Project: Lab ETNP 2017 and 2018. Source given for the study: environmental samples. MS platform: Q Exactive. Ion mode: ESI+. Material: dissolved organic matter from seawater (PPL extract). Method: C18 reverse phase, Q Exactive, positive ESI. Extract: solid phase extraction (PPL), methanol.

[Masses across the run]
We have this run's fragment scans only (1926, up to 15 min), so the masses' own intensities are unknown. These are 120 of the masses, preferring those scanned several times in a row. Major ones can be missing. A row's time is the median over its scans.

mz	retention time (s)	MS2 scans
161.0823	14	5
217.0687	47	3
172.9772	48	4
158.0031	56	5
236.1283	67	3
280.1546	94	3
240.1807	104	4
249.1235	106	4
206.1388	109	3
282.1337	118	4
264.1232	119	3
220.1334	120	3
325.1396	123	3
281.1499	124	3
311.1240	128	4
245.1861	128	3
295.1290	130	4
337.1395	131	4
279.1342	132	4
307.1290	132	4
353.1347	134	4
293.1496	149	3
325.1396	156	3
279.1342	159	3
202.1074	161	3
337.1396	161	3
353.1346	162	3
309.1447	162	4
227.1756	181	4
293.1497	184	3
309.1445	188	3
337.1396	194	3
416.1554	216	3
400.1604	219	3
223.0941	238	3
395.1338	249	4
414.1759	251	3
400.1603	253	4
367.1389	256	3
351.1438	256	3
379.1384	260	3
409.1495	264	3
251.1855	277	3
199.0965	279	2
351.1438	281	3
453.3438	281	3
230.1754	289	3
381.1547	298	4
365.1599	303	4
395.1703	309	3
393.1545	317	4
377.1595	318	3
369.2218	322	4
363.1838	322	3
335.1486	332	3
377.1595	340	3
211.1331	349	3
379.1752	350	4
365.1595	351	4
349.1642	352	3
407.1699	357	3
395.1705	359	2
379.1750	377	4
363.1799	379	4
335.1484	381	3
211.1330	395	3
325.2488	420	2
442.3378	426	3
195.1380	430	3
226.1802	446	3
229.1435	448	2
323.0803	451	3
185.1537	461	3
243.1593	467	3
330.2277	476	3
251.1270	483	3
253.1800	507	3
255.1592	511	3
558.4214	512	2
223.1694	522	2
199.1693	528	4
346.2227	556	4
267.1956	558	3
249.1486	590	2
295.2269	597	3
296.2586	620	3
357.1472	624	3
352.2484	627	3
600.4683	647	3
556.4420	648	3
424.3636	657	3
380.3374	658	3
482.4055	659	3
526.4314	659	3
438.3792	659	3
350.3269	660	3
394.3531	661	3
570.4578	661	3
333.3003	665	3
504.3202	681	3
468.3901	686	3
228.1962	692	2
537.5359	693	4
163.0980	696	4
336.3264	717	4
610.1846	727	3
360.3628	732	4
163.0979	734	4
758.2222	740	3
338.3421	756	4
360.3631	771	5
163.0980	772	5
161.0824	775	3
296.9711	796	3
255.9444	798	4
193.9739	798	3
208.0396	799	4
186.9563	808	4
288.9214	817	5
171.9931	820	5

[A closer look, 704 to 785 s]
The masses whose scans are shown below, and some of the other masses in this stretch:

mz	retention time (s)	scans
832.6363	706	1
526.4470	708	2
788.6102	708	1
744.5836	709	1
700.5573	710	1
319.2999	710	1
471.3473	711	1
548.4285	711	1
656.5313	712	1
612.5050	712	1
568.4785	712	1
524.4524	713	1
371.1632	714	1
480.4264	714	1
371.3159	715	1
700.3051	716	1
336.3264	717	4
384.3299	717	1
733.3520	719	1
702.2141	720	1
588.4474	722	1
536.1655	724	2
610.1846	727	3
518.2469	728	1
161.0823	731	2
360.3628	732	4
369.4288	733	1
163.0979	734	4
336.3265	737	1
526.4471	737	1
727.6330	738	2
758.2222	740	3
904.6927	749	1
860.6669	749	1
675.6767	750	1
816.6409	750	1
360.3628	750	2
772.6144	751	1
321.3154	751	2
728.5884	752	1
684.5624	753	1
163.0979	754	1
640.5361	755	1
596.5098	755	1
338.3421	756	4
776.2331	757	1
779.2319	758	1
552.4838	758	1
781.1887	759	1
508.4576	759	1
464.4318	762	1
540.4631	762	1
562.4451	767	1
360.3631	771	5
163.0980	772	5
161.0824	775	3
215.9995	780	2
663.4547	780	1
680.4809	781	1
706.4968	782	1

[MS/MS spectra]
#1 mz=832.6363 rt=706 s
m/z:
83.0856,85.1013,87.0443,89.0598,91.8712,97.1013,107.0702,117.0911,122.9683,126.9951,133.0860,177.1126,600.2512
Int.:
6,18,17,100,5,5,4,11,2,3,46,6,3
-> Likely formula C42H86O14 ([M+NH4]+, ion C42H90NO14+). Estimated probability 0.94. Likely class: Organooxygen compounds.
Peak formulas, by exact mass: 177.1126 = C8H17O4+; 133.0860 = C6H13O3+; 117.0911 = C6H13O2+; 107.0702 = C4H11O3+; 97.1013 = C7H13+; 89.0598 = C4H9O2+; 87.0443 = C4H7O2+; 85.1013 = C6H13+; 83.0856 = C6H11+

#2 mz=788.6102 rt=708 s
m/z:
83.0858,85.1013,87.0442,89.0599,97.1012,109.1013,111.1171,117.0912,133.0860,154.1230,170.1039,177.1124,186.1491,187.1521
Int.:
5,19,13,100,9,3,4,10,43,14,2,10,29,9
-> Ion formula C40H86NO13+; adduct and structure open. Estimated probability 0.99. Likely class: Organooxygen compounds.
Peak formulas, by exact mass: 186.1491 = C10H20NO2+; 177.1124 = C8H17O4+; 154.1230 = C9H16NO+; 133.0860 = C6H13O3+; 117.0912 = C6H13O2+; 97.1012 = C7H13+; 89.0599 = C4H9O2+; 87.0442 = C4H7O2+; 85.1013 = C6H13+; 83.0858 = C6H11+

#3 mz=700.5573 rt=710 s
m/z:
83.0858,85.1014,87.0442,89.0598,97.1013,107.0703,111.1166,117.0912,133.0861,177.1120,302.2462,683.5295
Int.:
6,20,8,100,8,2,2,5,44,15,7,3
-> Likely formula C36H74O11 ([M+NH4]+, ion C36H78NO11+). Estimated probability 0.96. Likely class: Organooxygen compounds.
Possible structures for C36H74O11 [M+NH4]+ (probability): 0.50 CCCCCCCCCCCCCCCCOCCOCCOCCOCCOCCOCCOCCOCCOCCOCCO; 0.50 something else
Peak formulas, by exact mass: 177.1120 = C8H17O4+; 133.0861 = C6H13O3+; 117.0912 = C6H13O2+; 97.1013 = C7H13+; 89.0598 = C4H9O2+; 87.0442 = C4H7O2+; 85.1014 = C6H13+; 83.0858 = C6H11+

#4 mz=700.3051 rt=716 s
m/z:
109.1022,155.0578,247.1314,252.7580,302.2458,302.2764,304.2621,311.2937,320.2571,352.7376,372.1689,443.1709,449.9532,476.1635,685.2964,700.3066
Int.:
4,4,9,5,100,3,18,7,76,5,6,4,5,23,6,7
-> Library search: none. Formula: undetermined.

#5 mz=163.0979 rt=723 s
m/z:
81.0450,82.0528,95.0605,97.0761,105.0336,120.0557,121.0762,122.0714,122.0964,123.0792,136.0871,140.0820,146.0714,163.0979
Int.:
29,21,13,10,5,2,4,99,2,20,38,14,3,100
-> Ion formula C8H11N4+; adduct and structure open. Estimated probability 1.00.
Peak formulas, by exact mass: 163.0979 = C8H11N4+ (precursor); 136.0871 = C7H10N3+; 123.0792 = C6H9N3+•; 122.0714 = C6H8N3+; 97.0761 = C5H9N2+; 95.0605 = C5H7N2+; 81.0450 = C4H5N2+

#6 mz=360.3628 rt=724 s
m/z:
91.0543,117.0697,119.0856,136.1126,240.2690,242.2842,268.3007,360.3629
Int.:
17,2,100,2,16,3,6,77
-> Ion formula C25H46N+; adduct and structure open. Estimated probability 1.00. Likely class: Benzene and substituted derivatives.
Peak formulas, by exact mass: 360.3629 = C25H46N+ (precursor); 268.3007 = C18H38N+; 240.2690 = C16H34N+; 119.0856 = C9H11+; 91.0543 = C7H7+

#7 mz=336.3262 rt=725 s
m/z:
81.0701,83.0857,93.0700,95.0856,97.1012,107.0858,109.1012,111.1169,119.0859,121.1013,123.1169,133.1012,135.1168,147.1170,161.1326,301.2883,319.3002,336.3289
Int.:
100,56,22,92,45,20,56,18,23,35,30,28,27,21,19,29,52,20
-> Likely formula C22H41NO ([M+H]+, ion C22H42NO+). Estimated probability 0.95.
Peak formulas, by exact mass: 336.3289 = C22H42NO+ (precursor); 319.3002 = C22H39O+; 301.2883 = C22H37+; 161.1326 = C12H17+; 147.1170 = C11H15+; 135.1168 = C10H15+; 133.1012 = C10H13+; 123.1169 = C9H15+; 121.1013 = C9H13+; 119.0859 = C9H11+; 111.1169 = C8H15+; 109.1012 = C8H13+; 107.0858 = C8H11+; 97.1012 = C7H13+; 95.0856 = C7H11+; 93.0700 = C7H9+; 83.0857 = C6H11+; 81.0701 = C6H9+

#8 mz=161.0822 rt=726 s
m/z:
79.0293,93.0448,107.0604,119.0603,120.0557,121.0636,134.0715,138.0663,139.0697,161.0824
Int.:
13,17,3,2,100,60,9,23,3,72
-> Ion formula C8H9N4+; adduct and structure open. Estimated probability 1.00.
Peak formulas, by exact mass: 161.0824 = C8H9N4+ (precursor); 134.0715 = C7H8N3+; 121.0636 = C6H7N3+•; 120.0557 = C6H6N3+; 93.0448 = C5H5N2+; 79.0293 = C4H3N2+

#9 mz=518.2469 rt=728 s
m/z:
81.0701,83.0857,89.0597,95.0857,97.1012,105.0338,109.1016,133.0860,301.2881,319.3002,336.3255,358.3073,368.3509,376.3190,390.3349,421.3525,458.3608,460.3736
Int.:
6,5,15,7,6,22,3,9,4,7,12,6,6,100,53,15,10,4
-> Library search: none. Formula: undetermined. Low-mass fragments fit 133.0860 C6H13O3+, 97.1012 C7H13+, 95.0857 C7H11+, 89.0597 C4H9O2+, 81.0701 C6H9+.

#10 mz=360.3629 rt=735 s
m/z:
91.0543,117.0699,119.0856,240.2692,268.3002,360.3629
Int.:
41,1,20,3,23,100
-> Ion formula C25H46N+; adduct and structure open. Estimated probability 1.00. Likely class: Benzene and substituted derivatives.
Peak formulas, by exact mass: 360.3629 = C25H46N+ (precursor); 268.3002 = C18H38N+; 240.2692 = C16H34N+; 119.0856 = C9H11+; 91.0543 = C7H7+

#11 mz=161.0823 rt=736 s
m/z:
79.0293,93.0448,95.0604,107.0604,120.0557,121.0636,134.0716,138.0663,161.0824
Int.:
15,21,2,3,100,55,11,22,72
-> Ion formula C8H9N4+; adduct and structure open. Estimated probability 1.00.
Peak formulas, by exact mass: 161.0824 = C8H9N4+ (precursor); 134.0716 = C7H8N3+; 121.0636 = C6H7N3+•; 120.0557 = C6H6N3+; 93.0448 = C5H5N2+; 79.0293 = C4H3N2+

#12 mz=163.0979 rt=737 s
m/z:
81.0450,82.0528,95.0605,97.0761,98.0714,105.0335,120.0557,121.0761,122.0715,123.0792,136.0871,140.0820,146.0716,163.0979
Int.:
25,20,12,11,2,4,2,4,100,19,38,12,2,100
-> Ion formula C8H11N4+; adduct and structure open. Estimated probability 1.00.
Peak formulas, by exact mass: 163.0979 = C8H11N4+ (precursor); 136.0871 = C7H10N3+; 123.0792 = C6H9N3+•; 122.0715 = C6H8N3+; 121.0761 = C7H9N2+; 97.0761 = C5H9N2+; 95.0605 = C5H7N2+; 81.0450 = C4H5N2+

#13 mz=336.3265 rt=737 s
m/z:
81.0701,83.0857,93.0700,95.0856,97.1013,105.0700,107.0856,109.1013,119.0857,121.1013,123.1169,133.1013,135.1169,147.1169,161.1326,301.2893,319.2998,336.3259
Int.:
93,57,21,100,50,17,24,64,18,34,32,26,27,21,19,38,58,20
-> Likely formula C22H41NO ([M+H]+, ion C22H42NO+). Estimated probability 0.95.
Peak formulas, by exact mass: 336.3259 = C22H42NO+ (precursor); 319.2998 = C22H39O+; 301.2893 = C22H37+; 161.1326 = C12H17+; 147.1169 = C11H15+; 135.1169 = C10H15+; 133.1013 = C10H13+; 123.1169 = C9H15+; 121.1013 = C9H13+; 119.0857 = C9H11+; 109.1013 = C8H13+; 107.0856 = C8H11+; 105.0700 = C8H9+; 97.1013 = C7H13+; 95.0856 = C7H11+; 93.0700 = C7H9+; 83.0857 = C6H11+; 81.0701 = C6H9+

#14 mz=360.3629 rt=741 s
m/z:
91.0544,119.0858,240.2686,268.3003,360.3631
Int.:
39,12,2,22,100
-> Ion formula C25H46N+; adduct and structure open. Estimated probability 1.00. Likely class: Benzene and substituted derivatives.
Peak formulas, by exact mass: 360.3631 = C25H46N+ (precursor); 268.3003 = C18H38N+; 240.2686 = C16H34N+; 119.0858 = C9H11+; 91.0544 = C7H7+

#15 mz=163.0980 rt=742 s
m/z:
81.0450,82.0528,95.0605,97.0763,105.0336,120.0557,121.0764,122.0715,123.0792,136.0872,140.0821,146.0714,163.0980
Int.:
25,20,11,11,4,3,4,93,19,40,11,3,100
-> Ion formula C8H11N4+; adduct and structure open. Estimated probability 1.00.
Peak formulas, by exact mass: 163.0980 = C8H11N4+ (precursor); 136.0872 = C7H10N3+; 123.0792 = C6H9N3+•; 122.0715 = C6H8N3+; 121.0764 = C7H9N2+; 97.0763 = C5H9N2+; 95.0605 = C5H7N2+; 81.0450 = C4H5N2+

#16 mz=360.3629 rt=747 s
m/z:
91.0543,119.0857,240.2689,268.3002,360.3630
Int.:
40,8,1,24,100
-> Ion formula C25H46N+; adduct and structure open. Estimated probability 1.00. Likely class: Benzene and substituted derivatives.
Peak formulas, by exact mass: 360.3630 = C25H46N+ (precursor); 268.3002 = C18H38N+; 119.0857 = C9H11+; 91.0543 = C7H7+

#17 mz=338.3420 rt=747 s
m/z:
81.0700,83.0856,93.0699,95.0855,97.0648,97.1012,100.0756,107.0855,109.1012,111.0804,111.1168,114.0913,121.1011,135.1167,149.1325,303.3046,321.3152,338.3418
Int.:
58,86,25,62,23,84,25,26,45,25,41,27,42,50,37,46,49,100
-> Ion formula C22H44NO+; adduct and structure open. Estimated probability 1.00. Likely class: Fatty Acyls. May be an in-source fragment.
Peak formulas, by exact mass: 338.3418 = C22H44NO+ (precursor); 321.3152 = C22H41O+; 303.3046 = C22H39+; 149.1325 = C11H17+; 135.1167 = C10H15+; 121.1011 = C9H13+; 114.0913 = C6H12NO+; 111.1168 = C8H15+; 111.0804 = C7H11O+; 109.1012 = C8H13+; 107.0855 = C8H11+; 100.0756 = C5H10NO+; 97.1012 = C7H13+; 97.0648 = C6H9O+; 95.0855 = C7H11+; 93.0699 = C7H9+; 83.0856 = C6H11+; 81.0700 = C6H9+

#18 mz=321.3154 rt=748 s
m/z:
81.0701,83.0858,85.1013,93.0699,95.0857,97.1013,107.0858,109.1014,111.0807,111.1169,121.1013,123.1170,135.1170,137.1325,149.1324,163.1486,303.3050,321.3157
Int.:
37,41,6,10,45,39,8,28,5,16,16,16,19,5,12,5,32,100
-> Ion formula C22H41O+; adduct and structure open. Estimated probability 1.00. Likely class: Fatty Acyls. May be an in-source fragment.
Peak formulas, by exact mass: 321.3157 = C22H41O+ (precursor); 303.3050 = C22H39+; 163.1486 = C12H19+; 149.1324 = C11H17+; 137.1325 = C10H17+; 135.1170 = C10H15+; 123.1170 = C9H15+; 121.1013 = C9H13+; 111.1169 = C8H15+; 111.0807 = C7H11O+; 109.1014 = C8H13+; 107.0858 = C8H11+; 97.1013 = C7H13+; 95.0857 = C7H11+; 93.0699 = C7H9+; 85.1013 = C6H13+; 83.0858 = C6H11+; 81.0701 = C6H9+

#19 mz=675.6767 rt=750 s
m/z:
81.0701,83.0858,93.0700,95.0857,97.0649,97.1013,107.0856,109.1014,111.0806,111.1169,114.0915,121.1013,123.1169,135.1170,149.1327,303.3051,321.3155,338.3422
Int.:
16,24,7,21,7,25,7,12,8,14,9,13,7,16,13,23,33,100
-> Ion formula C44H87N2O2+; adduct and structure open. Estimated probability 0.99. Likely class: Fatty Acyls.
Peak formulas, by exact mass: 338.3422 = C22H44NO+; 321.3155 = C22H41O+; 303.3051 = C22H39+; 149.1327 = C11H17+; 135.1170 = C10H15+; 123.1169 = C9H15+; 121.1013 = C9H13+; 114.0915 = C6H12NO+; 111.1169 = C8H15+; 111.0806 = C7H11O+; 109.1014 = C8H13+; 107.0856 = C8H11+; 97.1013 = C7H13+; 97.0649 = C6H9O+; 95.0857 = C7H11+; 93.0700 = C7H9+; 83.0858 = C6H11+; 81.0701 = C6H9+

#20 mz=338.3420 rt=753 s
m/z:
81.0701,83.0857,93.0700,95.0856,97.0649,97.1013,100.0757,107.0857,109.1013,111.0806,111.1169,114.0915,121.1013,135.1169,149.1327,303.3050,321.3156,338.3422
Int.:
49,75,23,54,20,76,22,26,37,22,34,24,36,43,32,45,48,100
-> Ion formula C22H44NO+; adduct and structure open. Estimated probability 1.00. Likely class: Fatty Acyls. May be an in-source fragment.
Peak formulas, by exact mass: 338.3422 = C22H44NO+ (precursor); 321.3156 = C22H41O+; 303.3050 = C22H39+; 149.1327 = C11H17+; 135.1169 = C10H15+; 121.1013 = C9H13+; 114.0915 = C6H12NO+; 111.1169 = C8H15+; 111.0806 = C7H11O+; 109.1013 = C8H13+; 107.0857 = C8H11+; 100.0757 = C5H10NO+; 97.1013 = C7H13+; 97.0649 = C6H9O+; 95.0856 = C7H11+; 93.0700 = C7H9+; 83.0857 = C6H11+; 81.0701 = C6H9+

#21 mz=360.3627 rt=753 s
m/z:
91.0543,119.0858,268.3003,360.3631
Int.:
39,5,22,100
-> [M]+ of C25H46N: Cetalkonium, CCCCCCCCCCCCCCCC[N+](C)(C)Cc1ccccc1, or an isomer much like it. Estimated probability 0.97. Likely class: Benzene and substituted derivatives.
Peak formulas, by exact mass: 360.3631 = C25H46N+ (precursor); 268.3003 = C18H38N+; 119.0858 = C9H11+; 91.0543 = C7H7+

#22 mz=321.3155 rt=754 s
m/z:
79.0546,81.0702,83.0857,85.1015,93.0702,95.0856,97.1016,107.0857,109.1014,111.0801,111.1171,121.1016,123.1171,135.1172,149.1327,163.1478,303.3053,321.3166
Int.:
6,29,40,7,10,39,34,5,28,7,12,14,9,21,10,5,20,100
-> Ion formula C22H41O+; adduct and structure open. Estimated probability 1.00. Likely class: Fatty Acyls.
Peak formulas, by exact mass: 321.3166 = C22H41O+ (precursor); 303.3053 = C22H39+; 163.1478 = C12H19+; 149.1327 = C11H17+; 135.1172 = C10H15+; 123.1171 = C9H15+; 121.1016 = C9H13+; 111.1171 = C8H15+; 111.0801 = C7H11O+; 109.1014 = C8H13+; 107.0857 = C8H11+; 97.1016 = C7H13+; 95.0856 = C7H11+; 93.0702 = C7H9+; 85.1015 = C6H13+; 83.0857 = C6H11+; 81.0702 = C6H9+; 79.0546 = C6H7+

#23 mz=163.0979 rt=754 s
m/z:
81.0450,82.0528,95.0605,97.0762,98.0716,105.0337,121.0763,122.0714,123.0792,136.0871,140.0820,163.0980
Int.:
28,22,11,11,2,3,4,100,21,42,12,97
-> Ion formula C8H11N4+; adduct and structure open. Estimated probability 1.00.
Peak formulas, by exact mass: 163.0980 = C8H11N4+ (precursor); 136.0871 = C7H10N3+; 123.0792 = C6H9N3+•; 122.0714 = C6H8N3+; 97.0762 = C5H9N2+; 95.0605 = C5H7N2+; 81.0450 = C4H5N2+

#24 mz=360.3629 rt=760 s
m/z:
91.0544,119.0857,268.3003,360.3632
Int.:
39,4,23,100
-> [M]+ of C25H46N: Cetalkonium, CCCCCCCCCCCCCCCC[N+](C)(C)Cc1ccccc1, or an isomer much like it. Estimated probability 0.97. Likely class: Benzene and substituted derivatives.
Peak formulas, by exact mass: 360.3632 = C25H46N+ (precursor); 268.3003 = C18H38N+; 119.0857 = C9H11+; 91.0544 = C7H7+

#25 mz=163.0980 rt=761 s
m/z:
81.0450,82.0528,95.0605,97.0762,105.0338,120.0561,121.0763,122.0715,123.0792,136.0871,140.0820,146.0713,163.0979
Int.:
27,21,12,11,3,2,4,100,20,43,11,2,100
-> Ion formula C8H11N4+; adduct and structure open. Estimated probability 1.00.
Peak formulas, by exact mass: 163.0979 = C8H11N4+ (precursor); 136.0871 = C7H10N3+; 123.0792 = C6H9N3+•; 122.0715 = C6H8N3+; 97.0762 = C5H9N2+; 95.0605 = C5H7N2+; 81.0450 = C4H5N2+

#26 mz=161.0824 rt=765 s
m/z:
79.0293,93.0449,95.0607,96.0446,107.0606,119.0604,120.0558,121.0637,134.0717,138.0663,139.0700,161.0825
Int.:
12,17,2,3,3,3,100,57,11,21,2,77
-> Ion formula C8H9N4+; adduct and structure open. Estimated probability 1.00.
Peak formulas, by exact mass: 161.0825 = C8H9N4+ (precursor); 134.0717 = C7H8N3+; 121.0637 = C6H7N3+•; 120.0558 = C6H6N3+; 93.0449 = C5H5N2+; 79.0293 = C4H3N2+

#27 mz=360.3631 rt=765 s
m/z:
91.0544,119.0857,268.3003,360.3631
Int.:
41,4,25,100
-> [M]+ of C25H46N: Cetalkonium, CCCCCCCCCCCCCCCC[N+](C)(C)Cc1ccccc1, or an isomer much like it. Estimated probability 0.97. Likely class: Benzene and substituted derivatives.
Peak formulas, by exact mass: 360.3631 = C25H46N+ (precursor); 268.3003 = C18H38N+; 119.0857 = C9H11+; 91.0544 = C7H7+

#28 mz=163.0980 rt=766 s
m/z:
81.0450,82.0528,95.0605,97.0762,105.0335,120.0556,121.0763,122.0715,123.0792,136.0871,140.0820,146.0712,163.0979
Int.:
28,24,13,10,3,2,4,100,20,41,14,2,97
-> Ion formula C8H11N4+; adduct and structure open. Estimated probability 1.00.
Peak formulas, by exact mass: 163.0979 = C8H11N4+ (precursor); 136.0871 = C7H10N3+; 123.0792 = C6H9N3+•; 122.0715 = C6H8N3+; 97.0762 = C5H9N2+; 95.0605 = C5H7N2+; 81.0450 = C4H5N2+

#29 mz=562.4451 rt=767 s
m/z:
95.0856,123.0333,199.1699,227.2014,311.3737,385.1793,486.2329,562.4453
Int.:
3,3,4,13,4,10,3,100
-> Best ion formula, uncertain: C32H61NNaO5+. This ion alone may not settle the call. Estimated probability 0.74.
Peak formulas, by exact mass: 562.4453 = C32H61NNaO5+ (precursor); 227.2014 = C14H27O2+; 199.1699 = C12H23O2+; 95.0856 = C7H11+

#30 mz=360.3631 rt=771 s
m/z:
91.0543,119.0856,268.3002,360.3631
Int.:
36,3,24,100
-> [M]+ of C25H46N: Cetalkonium, CCCCCCCCCCCCCCCC[N+](C)(C)Cc1ccccc1, or an isomer much like it. Estimated probability 0.97. Likely class: Benzene and substituted derivatives.
Peak formulas, by exact mass: 360.3631 = C25H46N+ (precursor); 268.3002 = C18H38N+; 119.0856 = C9H11+; 91.0543 = C7H7+

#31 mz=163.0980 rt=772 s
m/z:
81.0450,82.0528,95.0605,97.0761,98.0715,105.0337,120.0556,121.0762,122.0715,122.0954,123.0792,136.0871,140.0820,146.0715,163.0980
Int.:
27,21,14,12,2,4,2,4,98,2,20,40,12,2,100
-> Ion formula C8H11N4+; adduct and structure open. Estimated probability 1.00.
Peak formulas, by exact mass: 163.0980 = C8H11N4+ (precursor); 136.0871 = C7H10N3+; 123.0792 = C6H9N3+•; 122.0715 = C6H8N3+; 121.0762 = C7H9N2+; 97.0761 = C5H9N2+; 95.0605 = C5H7N2+; 81.0450 = C4H5N2+

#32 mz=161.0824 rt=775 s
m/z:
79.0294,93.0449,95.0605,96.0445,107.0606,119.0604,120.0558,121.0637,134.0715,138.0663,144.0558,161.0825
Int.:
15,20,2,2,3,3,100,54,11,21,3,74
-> Ion formula C8H9N4+; adduct and structure open. Estimated probability 1.00.
Peak formulas, by exact mass: 161.0825 = C8H9N4+ (precursor); 134.0715 = C7H8N3+; 121.0637 = C6H7N3+•; 120.0558 = C6H6N3+; 93.0449 = C5H5N2+; 79.0294 = C4H3N2+

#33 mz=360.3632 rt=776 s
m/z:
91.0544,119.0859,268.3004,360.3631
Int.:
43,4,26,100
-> [M]+ of C25H46N: Cetalkonium, CCCCCCCCCCCCCCCC[N+](C)(C)Cc1ccccc1, or an isomer much like it. Estimated probability 0.97. Likely class: Benzene and substituted derivatives.
Peak formulas, by exact mass: 360.3631 = C25H46N+ (precursor); 268.3004 = C18H38N+; 119.0859 = C9H11+; 91.0544 = C7H7+

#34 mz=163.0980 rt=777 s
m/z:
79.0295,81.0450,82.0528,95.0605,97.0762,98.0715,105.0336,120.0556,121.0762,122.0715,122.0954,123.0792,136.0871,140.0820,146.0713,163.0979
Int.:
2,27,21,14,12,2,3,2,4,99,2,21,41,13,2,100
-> Ion formula C8H11N4+; adduct and structure open. Estimated probability 1.00.
Peak formulas, by exact mass: 163.0979 = C8H11N4+ (precursor); 136.0871 = C7H10N3+; 123.0792 = C6H9N3+•; 122.0715 = C6H8N3+; 97.0762 = C5H9N2+; 95.0605 = C5H7N2+; 81.0450 = C4H5N2+

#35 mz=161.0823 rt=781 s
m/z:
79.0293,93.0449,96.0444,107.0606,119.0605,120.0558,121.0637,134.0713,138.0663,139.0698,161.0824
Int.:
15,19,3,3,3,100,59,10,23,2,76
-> Ion formula C8H9N4+; adduct and structure open. Estimated probability 1.00.
Peak formulas, by exact mass: 161.0824 = C8H9N4+ (precursor); 134.0713 = C7H8N3+; 121.0637 = C6H7N3+•; 120.0558 = C6H6N3+; 93.0449 = C5H5N2+; 79.0293 = C4H3N2+

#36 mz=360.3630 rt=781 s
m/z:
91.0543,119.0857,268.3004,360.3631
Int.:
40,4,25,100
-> [M]+ of C25H46N: Cetalkonium, CCCCCCCCCCCCCCCC[N+](C)(C)Cc1ccccc1, or an isomer much like it. Estimated probability 0.97. Likely class: Benzene and substituted derivatives.
Peak formulas, by exact mass: 360.3631 = C25H46N+ (precursor); 268.3004 = C18H38N+; 119.0857 = C9H11+; 91.0543 = C7H7+

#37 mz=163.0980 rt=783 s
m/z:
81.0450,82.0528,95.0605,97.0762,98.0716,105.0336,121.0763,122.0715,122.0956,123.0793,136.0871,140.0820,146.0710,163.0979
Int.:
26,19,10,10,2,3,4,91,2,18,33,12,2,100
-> Ion formula C8H11N4+; adduct and structure open. Estimated probability 1.00.
Peak formulas, by exact mass: 163.0979 = C8H11N4+ (precursor); 136.0871 = C7H10N3+; 123.0793 = C6H9N3+•; 122.0715 = C6H8N3+; 121.0763 = C7H9N2+; 97.0762 = C5H9N2+; 95.0605 = C5H7N2+; 81.0450 = C4H5N2+

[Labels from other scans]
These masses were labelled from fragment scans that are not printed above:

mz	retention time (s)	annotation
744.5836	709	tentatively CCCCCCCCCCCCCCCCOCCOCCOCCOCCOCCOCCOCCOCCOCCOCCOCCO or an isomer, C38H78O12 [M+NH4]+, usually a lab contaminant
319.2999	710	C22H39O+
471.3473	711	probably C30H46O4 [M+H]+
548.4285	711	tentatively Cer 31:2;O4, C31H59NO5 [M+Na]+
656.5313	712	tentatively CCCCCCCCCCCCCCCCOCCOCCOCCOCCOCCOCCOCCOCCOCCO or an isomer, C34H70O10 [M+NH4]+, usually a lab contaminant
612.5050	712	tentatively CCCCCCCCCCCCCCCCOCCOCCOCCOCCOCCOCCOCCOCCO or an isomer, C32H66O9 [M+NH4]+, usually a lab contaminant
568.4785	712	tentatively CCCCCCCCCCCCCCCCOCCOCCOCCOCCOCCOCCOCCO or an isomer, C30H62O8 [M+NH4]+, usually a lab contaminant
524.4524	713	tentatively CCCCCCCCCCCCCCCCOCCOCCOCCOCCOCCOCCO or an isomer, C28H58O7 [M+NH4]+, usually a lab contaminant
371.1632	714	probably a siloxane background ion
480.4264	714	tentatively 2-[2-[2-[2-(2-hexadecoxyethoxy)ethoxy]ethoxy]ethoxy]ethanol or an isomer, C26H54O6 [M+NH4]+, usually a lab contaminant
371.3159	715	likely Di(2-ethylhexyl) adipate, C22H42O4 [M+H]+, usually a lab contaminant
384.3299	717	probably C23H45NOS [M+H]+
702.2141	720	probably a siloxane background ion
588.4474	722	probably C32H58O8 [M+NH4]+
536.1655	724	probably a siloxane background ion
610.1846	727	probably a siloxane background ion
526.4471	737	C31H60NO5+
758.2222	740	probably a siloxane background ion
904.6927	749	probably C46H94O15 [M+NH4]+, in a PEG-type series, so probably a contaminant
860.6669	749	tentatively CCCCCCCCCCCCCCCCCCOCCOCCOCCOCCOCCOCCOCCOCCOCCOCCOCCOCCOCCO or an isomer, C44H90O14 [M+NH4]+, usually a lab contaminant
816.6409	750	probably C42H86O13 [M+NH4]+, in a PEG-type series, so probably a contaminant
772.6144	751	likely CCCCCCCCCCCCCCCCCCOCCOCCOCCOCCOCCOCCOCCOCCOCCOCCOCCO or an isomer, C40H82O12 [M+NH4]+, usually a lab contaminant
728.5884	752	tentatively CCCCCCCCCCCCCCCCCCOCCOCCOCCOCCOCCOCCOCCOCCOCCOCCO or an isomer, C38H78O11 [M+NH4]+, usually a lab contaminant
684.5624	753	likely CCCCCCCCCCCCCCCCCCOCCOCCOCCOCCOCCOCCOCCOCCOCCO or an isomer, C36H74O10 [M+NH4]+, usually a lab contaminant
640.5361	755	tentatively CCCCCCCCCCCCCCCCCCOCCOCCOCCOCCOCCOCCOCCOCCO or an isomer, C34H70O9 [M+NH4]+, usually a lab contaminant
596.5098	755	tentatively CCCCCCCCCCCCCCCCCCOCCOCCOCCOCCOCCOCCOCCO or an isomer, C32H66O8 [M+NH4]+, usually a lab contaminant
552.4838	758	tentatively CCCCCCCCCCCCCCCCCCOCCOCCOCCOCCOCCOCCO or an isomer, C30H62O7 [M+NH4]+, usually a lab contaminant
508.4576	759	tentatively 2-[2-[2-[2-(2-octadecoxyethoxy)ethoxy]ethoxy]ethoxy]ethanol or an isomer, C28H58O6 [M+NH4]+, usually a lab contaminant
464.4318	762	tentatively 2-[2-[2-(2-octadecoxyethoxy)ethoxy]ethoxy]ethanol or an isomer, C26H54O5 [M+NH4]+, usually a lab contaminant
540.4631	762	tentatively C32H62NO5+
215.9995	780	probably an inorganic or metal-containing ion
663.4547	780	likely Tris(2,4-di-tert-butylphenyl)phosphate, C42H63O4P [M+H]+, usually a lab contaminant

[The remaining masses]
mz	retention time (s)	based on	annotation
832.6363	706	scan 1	probably C42H86O14 [M+NH4]+, in a PEG-type series, so probably a contaminant
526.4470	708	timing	probably [M+H]+ of the molecule that gives 548.4285 (tentatively Cer 31:2;O4)
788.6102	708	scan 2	C40H86NO13+, in a PEG-type series, so probably a contaminant
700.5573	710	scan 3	probably C36H74O11 [M+NH4]+, in a PEG-type series, so probably a contaminant
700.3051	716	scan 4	unlabelled
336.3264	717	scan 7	probably C22H41NO [M+H]+
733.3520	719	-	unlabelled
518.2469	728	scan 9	unlabelled
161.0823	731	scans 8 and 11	C8H9N4+
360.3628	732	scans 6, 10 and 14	C25H46N+
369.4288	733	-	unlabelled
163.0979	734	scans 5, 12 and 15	C8H11N4+
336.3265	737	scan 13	probably C22H41NO [M+H]+
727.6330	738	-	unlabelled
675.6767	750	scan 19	C44H87N2O2+
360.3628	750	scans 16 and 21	Cetalkonium or an isomer, C25H46N [M]+, usually a lab contaminant
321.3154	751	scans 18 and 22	C22H41O+
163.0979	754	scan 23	C8H11N4+
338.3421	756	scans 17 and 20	C22H44NO+
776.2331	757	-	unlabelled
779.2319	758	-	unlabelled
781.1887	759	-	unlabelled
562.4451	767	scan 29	tentatively C32H61NNaO5+
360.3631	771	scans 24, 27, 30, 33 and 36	Cetalkonium or an isomer, C25H46N [M]+, usually a lab contaminant
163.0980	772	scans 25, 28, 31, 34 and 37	C8H11N4+
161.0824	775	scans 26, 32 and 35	C8H9N4+
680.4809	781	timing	probably [M+NH4]+ of the molecule that gives 663.4547 (likely Tris(2,4-di-tert-butylphenyl)phosphate), usually a lab contaminant
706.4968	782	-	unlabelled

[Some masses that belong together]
- At 711 s, 2 masses probably come from one molecule, tentatively Cer 31:2;O4 (C31H59NO5): 548.4285 [M+Na]+ and 526.4470 [M+H]+.
- At 780 s, 2 masses probably come from one molecule, likely Tris(2,4-di-tert-butylphenyl)phosphate (C42H63O4P), usually a lab contaminant: 663.4547 [M+H]+ and 680.4809 [M+NH4]+.